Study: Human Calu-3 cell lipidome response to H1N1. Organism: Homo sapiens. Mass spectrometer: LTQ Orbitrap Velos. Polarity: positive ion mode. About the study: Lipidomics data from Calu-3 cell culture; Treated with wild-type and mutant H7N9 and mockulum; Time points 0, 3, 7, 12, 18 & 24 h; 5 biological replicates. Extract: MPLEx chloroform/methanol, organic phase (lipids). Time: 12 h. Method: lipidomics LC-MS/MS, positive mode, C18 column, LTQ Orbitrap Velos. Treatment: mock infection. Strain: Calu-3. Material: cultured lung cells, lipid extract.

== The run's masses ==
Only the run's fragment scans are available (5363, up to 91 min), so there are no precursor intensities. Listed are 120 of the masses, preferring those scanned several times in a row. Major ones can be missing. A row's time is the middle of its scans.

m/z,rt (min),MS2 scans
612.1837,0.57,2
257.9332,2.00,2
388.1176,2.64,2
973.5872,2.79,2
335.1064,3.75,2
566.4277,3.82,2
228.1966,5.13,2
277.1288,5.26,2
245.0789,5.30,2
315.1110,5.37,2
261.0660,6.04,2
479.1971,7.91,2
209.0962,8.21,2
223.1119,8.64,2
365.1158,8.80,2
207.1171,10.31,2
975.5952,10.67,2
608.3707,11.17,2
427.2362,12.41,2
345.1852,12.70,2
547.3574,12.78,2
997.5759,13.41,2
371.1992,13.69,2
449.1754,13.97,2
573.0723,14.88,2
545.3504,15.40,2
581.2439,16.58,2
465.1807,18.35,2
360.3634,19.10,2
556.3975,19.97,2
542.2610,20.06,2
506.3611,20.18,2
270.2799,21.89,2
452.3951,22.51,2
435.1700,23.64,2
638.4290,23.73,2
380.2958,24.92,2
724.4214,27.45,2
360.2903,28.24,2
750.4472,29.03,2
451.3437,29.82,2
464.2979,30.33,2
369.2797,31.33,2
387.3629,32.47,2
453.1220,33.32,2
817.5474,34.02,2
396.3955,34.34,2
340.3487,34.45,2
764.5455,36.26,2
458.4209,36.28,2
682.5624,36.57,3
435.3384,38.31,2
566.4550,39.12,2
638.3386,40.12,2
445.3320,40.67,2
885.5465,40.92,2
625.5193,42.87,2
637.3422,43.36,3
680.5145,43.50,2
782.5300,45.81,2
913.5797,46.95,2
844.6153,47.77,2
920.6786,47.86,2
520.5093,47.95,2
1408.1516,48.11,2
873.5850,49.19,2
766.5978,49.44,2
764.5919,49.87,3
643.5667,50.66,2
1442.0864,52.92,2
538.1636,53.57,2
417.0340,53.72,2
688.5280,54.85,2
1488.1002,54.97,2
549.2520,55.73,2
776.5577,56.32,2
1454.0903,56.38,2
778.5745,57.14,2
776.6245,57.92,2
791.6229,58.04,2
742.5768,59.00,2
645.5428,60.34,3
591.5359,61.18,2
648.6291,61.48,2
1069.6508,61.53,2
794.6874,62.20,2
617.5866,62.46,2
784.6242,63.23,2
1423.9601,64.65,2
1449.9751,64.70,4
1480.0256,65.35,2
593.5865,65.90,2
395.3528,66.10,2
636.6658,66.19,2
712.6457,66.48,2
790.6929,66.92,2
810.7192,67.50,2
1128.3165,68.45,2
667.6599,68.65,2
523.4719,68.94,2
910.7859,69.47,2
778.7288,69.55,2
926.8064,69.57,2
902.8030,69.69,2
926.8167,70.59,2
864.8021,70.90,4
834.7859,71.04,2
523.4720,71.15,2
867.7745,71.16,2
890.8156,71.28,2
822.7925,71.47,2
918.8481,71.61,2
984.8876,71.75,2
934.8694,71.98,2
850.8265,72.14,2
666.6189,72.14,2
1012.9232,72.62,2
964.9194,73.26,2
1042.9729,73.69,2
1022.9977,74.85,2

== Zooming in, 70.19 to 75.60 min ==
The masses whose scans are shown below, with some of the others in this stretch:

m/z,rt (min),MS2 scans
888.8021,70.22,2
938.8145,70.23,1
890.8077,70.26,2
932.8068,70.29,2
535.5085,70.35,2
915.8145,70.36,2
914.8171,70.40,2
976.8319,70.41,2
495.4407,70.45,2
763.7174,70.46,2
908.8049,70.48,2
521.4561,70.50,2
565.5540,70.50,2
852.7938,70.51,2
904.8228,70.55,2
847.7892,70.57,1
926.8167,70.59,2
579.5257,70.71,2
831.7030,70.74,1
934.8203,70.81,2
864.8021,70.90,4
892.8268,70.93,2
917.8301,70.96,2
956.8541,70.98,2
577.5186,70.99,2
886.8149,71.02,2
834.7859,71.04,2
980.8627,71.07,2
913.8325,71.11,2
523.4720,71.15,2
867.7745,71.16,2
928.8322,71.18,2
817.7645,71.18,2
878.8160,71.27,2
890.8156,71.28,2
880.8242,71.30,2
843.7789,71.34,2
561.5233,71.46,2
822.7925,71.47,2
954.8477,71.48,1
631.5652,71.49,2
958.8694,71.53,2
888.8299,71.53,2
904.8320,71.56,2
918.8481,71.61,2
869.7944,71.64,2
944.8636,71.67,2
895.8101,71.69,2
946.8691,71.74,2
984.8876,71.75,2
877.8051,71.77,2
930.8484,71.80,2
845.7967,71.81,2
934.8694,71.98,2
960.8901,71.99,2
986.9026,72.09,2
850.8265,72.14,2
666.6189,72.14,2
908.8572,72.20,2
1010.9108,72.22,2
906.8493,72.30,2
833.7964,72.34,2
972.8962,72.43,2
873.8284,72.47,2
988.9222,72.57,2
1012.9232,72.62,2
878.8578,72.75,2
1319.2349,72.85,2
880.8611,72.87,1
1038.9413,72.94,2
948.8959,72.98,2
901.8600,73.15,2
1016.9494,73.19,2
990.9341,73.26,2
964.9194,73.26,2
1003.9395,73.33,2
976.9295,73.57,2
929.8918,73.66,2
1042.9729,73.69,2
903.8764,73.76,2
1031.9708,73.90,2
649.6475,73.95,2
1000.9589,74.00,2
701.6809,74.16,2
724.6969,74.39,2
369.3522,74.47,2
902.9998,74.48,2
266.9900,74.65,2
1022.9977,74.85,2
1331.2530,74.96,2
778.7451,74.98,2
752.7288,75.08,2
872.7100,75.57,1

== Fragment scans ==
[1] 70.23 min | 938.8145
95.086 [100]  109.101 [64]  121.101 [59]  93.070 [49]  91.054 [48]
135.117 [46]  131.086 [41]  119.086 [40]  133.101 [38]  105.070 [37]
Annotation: Peaks explained: 121.101 C9H13+, 109.101 C8H13+, 95.086 C7H11+. Ion C60H108NO6+, likely [M+NH4]+ of C60H104O6; structure open. (p = 0.98) Class: Glycerolipids.

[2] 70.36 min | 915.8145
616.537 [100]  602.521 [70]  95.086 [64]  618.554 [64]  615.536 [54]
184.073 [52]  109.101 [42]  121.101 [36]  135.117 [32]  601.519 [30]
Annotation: Peaks explained: 615.536 C40H71O4+, 95.086 C7H11+. Level 4: C57H103NO6 | [M+NH4]+.

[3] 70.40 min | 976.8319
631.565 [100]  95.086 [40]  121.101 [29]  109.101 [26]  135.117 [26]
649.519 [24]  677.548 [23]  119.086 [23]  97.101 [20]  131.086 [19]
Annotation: Peaks explained: 649.519 C43H69O4+, 631.565 C41H75O4+, 135.117 C10H15+, 121.101 C9H13+, 109.101 C8H13+, 95.086 C7H11+. Level 3: TG 60:8 | C63H106O6 | [M+NH4]+.

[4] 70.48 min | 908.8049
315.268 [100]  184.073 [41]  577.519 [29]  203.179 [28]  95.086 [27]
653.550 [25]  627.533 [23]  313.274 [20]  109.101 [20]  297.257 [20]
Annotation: Small ions: 109.101 C8H13+, 95.086 C7H11+. Formula: undetermined. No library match.

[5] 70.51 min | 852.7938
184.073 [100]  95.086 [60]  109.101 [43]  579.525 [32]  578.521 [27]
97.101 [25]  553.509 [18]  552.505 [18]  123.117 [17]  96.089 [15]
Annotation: Small ions: 123.117 C9H15+, 109.101 C8H13+, 97.101 C7H13+, 95.086 C7H11+. Formula: undetermined. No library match.

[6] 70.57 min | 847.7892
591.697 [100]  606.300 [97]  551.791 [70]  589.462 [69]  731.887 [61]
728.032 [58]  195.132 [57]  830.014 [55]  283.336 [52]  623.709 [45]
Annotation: Tentative composition C53H103N2O5+. Another ion of the same compound would help confirm this. Much of the strong signal is not assigned to this ion.

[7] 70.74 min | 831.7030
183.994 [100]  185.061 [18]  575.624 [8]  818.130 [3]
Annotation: Tentative composition C48H97NO7P+. The selected precursor is its M+1 isotope peak.

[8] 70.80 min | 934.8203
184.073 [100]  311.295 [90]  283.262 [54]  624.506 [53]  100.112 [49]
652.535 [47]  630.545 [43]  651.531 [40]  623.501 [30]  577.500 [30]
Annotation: Small ions: 100.112 C6H14N+. Formula: undetermined. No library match.

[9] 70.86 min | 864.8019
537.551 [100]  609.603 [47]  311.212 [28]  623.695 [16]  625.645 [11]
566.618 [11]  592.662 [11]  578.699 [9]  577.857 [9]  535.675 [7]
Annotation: Tentative composition C54H106NO6+. (p = 0.58)

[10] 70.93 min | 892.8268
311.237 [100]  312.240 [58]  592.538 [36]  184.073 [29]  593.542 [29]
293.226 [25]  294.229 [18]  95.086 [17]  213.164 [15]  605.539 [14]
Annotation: Tentative composition C56H108NO6+.

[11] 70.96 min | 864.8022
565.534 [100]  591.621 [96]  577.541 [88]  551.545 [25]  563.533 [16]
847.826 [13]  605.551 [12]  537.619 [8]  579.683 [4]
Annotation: Tentative composition C54H106NO6+.

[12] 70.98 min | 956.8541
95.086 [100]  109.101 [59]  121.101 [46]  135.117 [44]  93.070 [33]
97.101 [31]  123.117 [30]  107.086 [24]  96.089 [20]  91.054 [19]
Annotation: Tentative composition C61H112NO6+.

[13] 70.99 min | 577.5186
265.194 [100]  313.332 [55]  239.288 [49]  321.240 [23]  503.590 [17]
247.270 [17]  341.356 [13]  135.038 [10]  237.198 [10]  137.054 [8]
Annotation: Composition C37H69O4+; not identified further. This scan alone may not settle the call.

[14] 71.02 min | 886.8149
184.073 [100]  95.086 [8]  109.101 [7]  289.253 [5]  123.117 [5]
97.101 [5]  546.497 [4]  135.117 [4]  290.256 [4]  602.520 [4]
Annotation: Small ions: 109.101 C8H13+, 95.086 C7H11+. Formula: undetermined. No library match.

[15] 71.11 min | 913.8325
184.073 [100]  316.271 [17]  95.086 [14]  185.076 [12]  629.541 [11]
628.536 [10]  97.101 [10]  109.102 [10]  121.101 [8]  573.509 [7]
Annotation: Small ions: 121.101 C9H13+, 109.102 C8H13+, 97.101 C7H13+, 95.086 C7H11+. Formula: undetermined. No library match.

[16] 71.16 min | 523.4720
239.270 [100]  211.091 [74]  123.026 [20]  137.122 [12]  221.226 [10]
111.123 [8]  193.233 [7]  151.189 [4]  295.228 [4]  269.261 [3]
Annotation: Composition C33H63O4+; not identified further. This scan alone may not settle the call.

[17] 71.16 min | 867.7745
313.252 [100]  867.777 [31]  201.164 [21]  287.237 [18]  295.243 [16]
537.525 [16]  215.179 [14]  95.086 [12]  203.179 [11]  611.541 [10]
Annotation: Small ions: 95.086 C7H11+. Formula: undetermined. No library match.

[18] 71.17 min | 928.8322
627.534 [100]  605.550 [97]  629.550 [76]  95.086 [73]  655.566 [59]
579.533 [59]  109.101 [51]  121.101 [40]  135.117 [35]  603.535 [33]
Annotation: Assigned product ions: 627.534 C41H71O4+, 605.550 C39H73O4+. Lipid: TG 56:4 (C59H106O6, [M+NH4]+).

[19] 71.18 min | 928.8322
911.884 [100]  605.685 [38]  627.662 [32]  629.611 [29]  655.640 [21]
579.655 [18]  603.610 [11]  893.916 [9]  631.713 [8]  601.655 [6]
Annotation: Fragment formulas: 655.640 C45H83O2+, 631.713 C45H91+, 603.610 C41H79O2+. Tentative composition C59H110NO6+.

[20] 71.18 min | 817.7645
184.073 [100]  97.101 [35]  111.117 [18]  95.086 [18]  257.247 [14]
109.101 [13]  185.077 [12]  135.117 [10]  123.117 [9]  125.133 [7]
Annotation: Small ions: 135.117 C10H15+, 111.117 C8H15+, 109.101 C8H13+, 97.101 C7H13+, 95.086 C7H11+. Formula: undetermined. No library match.

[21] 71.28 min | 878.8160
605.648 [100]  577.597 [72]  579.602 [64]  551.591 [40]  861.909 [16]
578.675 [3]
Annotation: Tentative composition C55H108NO6+. This scan alone may not settle the call.

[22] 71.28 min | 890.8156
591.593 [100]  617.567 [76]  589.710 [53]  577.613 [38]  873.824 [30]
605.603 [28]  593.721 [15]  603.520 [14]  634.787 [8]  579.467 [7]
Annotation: Composition C56H108NO6+; not identified further. This scan alone may not settle the call.

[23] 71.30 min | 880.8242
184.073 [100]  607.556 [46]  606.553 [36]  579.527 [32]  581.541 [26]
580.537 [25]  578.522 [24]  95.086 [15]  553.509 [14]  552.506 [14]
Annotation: Small ions: 95.086 C7H11+. Formula: undetermined. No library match.

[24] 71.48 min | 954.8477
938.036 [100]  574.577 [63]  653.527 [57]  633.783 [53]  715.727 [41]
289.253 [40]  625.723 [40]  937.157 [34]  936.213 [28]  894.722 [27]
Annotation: Tentative composition C61H112NO6+.

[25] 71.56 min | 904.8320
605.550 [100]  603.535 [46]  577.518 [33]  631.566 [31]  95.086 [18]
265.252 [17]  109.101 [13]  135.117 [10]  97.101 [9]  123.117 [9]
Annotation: Peaks explained: 605.550 C39H73O4+, 603.535 C39H71O4+, 577.518 C37H69O4+. Lipid: TG 54:2 (C57H106O6, [M+NH4]+).

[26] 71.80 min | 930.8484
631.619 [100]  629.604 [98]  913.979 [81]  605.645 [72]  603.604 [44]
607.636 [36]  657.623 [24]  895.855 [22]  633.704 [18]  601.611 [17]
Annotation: Tentative composition C59H112NO6+.

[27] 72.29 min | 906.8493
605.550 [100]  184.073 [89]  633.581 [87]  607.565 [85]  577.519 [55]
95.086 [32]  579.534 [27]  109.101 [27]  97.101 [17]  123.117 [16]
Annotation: Peaks explained: 633.581 C41H77O4+, 607.565 C39H75O4+, 605.550 C39H73O4+, 579.534 C37H71O4+, 577.519 C37H69O4+, 95.086 C7H11+. Level 3: TG 54:1 | C57H108O6 | [M+NH4]+.

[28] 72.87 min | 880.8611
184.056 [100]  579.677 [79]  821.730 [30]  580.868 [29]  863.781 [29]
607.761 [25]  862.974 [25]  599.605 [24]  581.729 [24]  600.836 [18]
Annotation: Tentative composition C56H112NO5+. The selected precursor is its M+2 isotope peak.

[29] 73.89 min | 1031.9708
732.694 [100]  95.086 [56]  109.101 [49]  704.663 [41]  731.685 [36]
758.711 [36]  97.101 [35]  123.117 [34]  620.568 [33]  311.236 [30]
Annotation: Small ions: 123.117 C9H15+, 109.101 C8H13+, 97.101 C7H13+, 95.086 C7H11+. Formula: undetermined. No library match.

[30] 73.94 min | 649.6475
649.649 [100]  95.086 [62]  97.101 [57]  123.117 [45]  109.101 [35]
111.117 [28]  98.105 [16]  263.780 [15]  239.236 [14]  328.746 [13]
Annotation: Small ions: 123.117 C9H15+, 111.117 C8H15+, 109.101 C8H13+, 97.101 C7H13+, 95.086 C7H11+. Candidate ion formulas, none certain: C43H85O3+, score 0.13. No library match.

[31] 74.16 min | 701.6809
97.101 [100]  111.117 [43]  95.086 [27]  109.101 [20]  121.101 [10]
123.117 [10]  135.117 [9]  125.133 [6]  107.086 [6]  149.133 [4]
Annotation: Candidate ion formulas, none certain: C47H89O3+, score 0.88. Top candidate: [M+H]+ of C47H88O3. If C47H89O3+: fragments: 111.117 C8H15+, 109.101 C8H13+, 97.101 C7H13+, 95.086 C7H11+. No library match.

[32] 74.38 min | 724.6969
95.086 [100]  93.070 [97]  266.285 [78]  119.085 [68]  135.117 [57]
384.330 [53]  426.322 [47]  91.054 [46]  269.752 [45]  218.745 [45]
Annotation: Tentative composition C49H90NO2+. (p = 0.81)

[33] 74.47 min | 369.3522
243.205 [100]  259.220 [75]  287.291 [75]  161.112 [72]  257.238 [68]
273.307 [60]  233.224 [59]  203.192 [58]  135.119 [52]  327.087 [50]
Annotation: Composition C27H45+; not identified further. This scan alone may not settle the call. Much of the strong signal is not assigned to this ion.

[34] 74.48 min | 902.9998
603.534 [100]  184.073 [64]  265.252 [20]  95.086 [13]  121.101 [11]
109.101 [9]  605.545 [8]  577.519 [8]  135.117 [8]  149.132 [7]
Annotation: Small ions: 149.132 C11H17+, 135.117 C10H15+, 121.101 C9H13+, 109.101 C8H13+, 95.086 C7H11+. Formula: undetermined. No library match.

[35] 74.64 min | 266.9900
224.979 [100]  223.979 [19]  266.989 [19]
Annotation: Reads as inorganic or metal-containing ion. (p = 0.80)

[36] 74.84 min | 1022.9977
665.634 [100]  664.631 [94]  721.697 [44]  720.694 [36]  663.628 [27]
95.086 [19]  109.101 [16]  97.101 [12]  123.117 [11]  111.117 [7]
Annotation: Composition C65H130NO6+; not identified further. (p = 0.94) Class: Glycerolipids. The selected precursor is its M+2 isotope peak.

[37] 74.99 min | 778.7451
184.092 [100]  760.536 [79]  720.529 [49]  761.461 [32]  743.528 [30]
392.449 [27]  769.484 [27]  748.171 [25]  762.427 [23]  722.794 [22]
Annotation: Tentative composition C53H96NO2+.

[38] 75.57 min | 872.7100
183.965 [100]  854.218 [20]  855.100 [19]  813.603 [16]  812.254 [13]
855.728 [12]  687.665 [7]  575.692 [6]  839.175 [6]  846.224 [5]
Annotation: Tentatively the lipid PC 42:1 (C50H98NO8P, [M+H]+). This scan alone may not settle the call. (p = 0.69)

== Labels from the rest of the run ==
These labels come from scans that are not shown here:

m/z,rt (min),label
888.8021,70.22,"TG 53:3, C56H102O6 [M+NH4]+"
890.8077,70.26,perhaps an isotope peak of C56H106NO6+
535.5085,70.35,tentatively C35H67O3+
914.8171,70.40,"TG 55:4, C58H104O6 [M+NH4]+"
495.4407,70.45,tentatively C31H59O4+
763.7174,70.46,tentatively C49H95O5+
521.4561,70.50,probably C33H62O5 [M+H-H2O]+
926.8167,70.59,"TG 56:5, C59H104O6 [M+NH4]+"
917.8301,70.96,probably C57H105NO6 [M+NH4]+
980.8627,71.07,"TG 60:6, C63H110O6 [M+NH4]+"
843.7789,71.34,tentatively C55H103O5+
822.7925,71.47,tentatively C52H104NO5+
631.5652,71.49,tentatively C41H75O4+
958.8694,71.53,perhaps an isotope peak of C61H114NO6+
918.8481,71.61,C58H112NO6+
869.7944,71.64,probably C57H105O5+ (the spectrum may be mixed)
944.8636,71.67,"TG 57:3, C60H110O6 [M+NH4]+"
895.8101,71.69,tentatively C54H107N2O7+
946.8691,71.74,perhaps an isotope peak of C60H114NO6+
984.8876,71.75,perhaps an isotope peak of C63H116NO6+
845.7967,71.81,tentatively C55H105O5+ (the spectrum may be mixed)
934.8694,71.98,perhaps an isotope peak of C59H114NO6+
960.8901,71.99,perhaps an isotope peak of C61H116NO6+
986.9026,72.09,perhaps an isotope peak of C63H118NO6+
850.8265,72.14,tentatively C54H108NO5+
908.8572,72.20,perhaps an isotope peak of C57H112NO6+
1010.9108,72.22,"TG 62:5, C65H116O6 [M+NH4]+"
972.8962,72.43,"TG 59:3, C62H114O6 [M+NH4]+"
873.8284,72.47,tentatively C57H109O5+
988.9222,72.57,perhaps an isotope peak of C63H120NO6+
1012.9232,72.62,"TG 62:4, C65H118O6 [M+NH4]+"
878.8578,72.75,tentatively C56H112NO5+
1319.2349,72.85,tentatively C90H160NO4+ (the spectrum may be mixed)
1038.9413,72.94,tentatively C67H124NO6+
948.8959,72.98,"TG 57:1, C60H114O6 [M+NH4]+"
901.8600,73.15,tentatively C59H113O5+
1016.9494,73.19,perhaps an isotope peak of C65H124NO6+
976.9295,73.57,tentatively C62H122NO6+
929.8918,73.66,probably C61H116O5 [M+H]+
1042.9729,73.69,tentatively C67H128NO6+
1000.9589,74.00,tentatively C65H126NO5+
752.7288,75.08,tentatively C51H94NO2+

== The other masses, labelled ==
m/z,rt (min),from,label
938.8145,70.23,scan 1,probably C60H104O6 [M+NH4]+
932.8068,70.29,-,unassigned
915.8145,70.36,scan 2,probably C57H103NO6 [M+NH4]+
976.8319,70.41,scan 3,"TG 60:8, C63H106O6 [M+NH4]+"
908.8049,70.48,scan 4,unassigned
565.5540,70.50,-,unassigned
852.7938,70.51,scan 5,unassigned
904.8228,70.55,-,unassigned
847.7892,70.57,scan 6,tentatively C53H103N2O5+ (the spectrum may be mixed)
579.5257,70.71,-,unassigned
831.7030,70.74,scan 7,perhaps an isotope peak of C48H97NO7P+
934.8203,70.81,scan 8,unassigned
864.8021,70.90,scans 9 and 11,tentatively C54H106NO6+
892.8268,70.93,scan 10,perhaps an isotope peak of C56H108NO6+
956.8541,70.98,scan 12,perhaps an isotope peak of C61H112NO6+
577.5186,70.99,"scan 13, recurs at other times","probably C37H69O4+ (perhaps background, or a peak's tail)"
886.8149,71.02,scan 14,unassigned
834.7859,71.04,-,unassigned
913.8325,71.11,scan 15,unassigned
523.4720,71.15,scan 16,probably C33H63O4+
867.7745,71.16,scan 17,unassigned
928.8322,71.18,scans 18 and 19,"TG 56:4, C59H106O6 [M+NH4]+"
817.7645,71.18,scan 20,unassigned
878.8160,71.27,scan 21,tentatively C55H108NO6+
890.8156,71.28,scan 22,probably C56H108NO6+
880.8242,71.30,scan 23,unassigned
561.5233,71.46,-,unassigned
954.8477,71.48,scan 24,tentatively C61H112NO6+
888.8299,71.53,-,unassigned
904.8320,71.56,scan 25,"TG 54:2, C57H106O6 [M+NH4]+"
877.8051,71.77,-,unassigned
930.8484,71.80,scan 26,tentatively C59H112NO6+
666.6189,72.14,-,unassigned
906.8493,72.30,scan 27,"TG 54:1, C57H108O6 [M+NH4]+"
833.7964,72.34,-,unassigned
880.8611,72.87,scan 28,perhaps an isotope peak of C56H112NO5+
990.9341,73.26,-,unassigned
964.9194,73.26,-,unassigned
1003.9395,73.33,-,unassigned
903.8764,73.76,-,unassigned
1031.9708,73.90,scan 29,unassigned
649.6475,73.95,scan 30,unassigned
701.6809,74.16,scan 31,unassigned
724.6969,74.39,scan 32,tentatively C49H90NO2+
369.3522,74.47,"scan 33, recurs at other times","probably C27H45+ (the spectrum may be mixed) (perhaps background, or a peak's tail)"
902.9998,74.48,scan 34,unassigned
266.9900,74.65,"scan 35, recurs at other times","probably an inorganic or metal-containing ion (perhaps background, or a peak's tail)"
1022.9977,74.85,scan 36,perhaps an isotope peak of C65H130NO6+
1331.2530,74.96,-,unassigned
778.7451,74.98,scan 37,tentatively C53H96NO2+
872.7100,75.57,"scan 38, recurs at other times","tentatively PC 42:1, C50H98NO8P [M+H]+ (perhaps background, or a peak's tail)"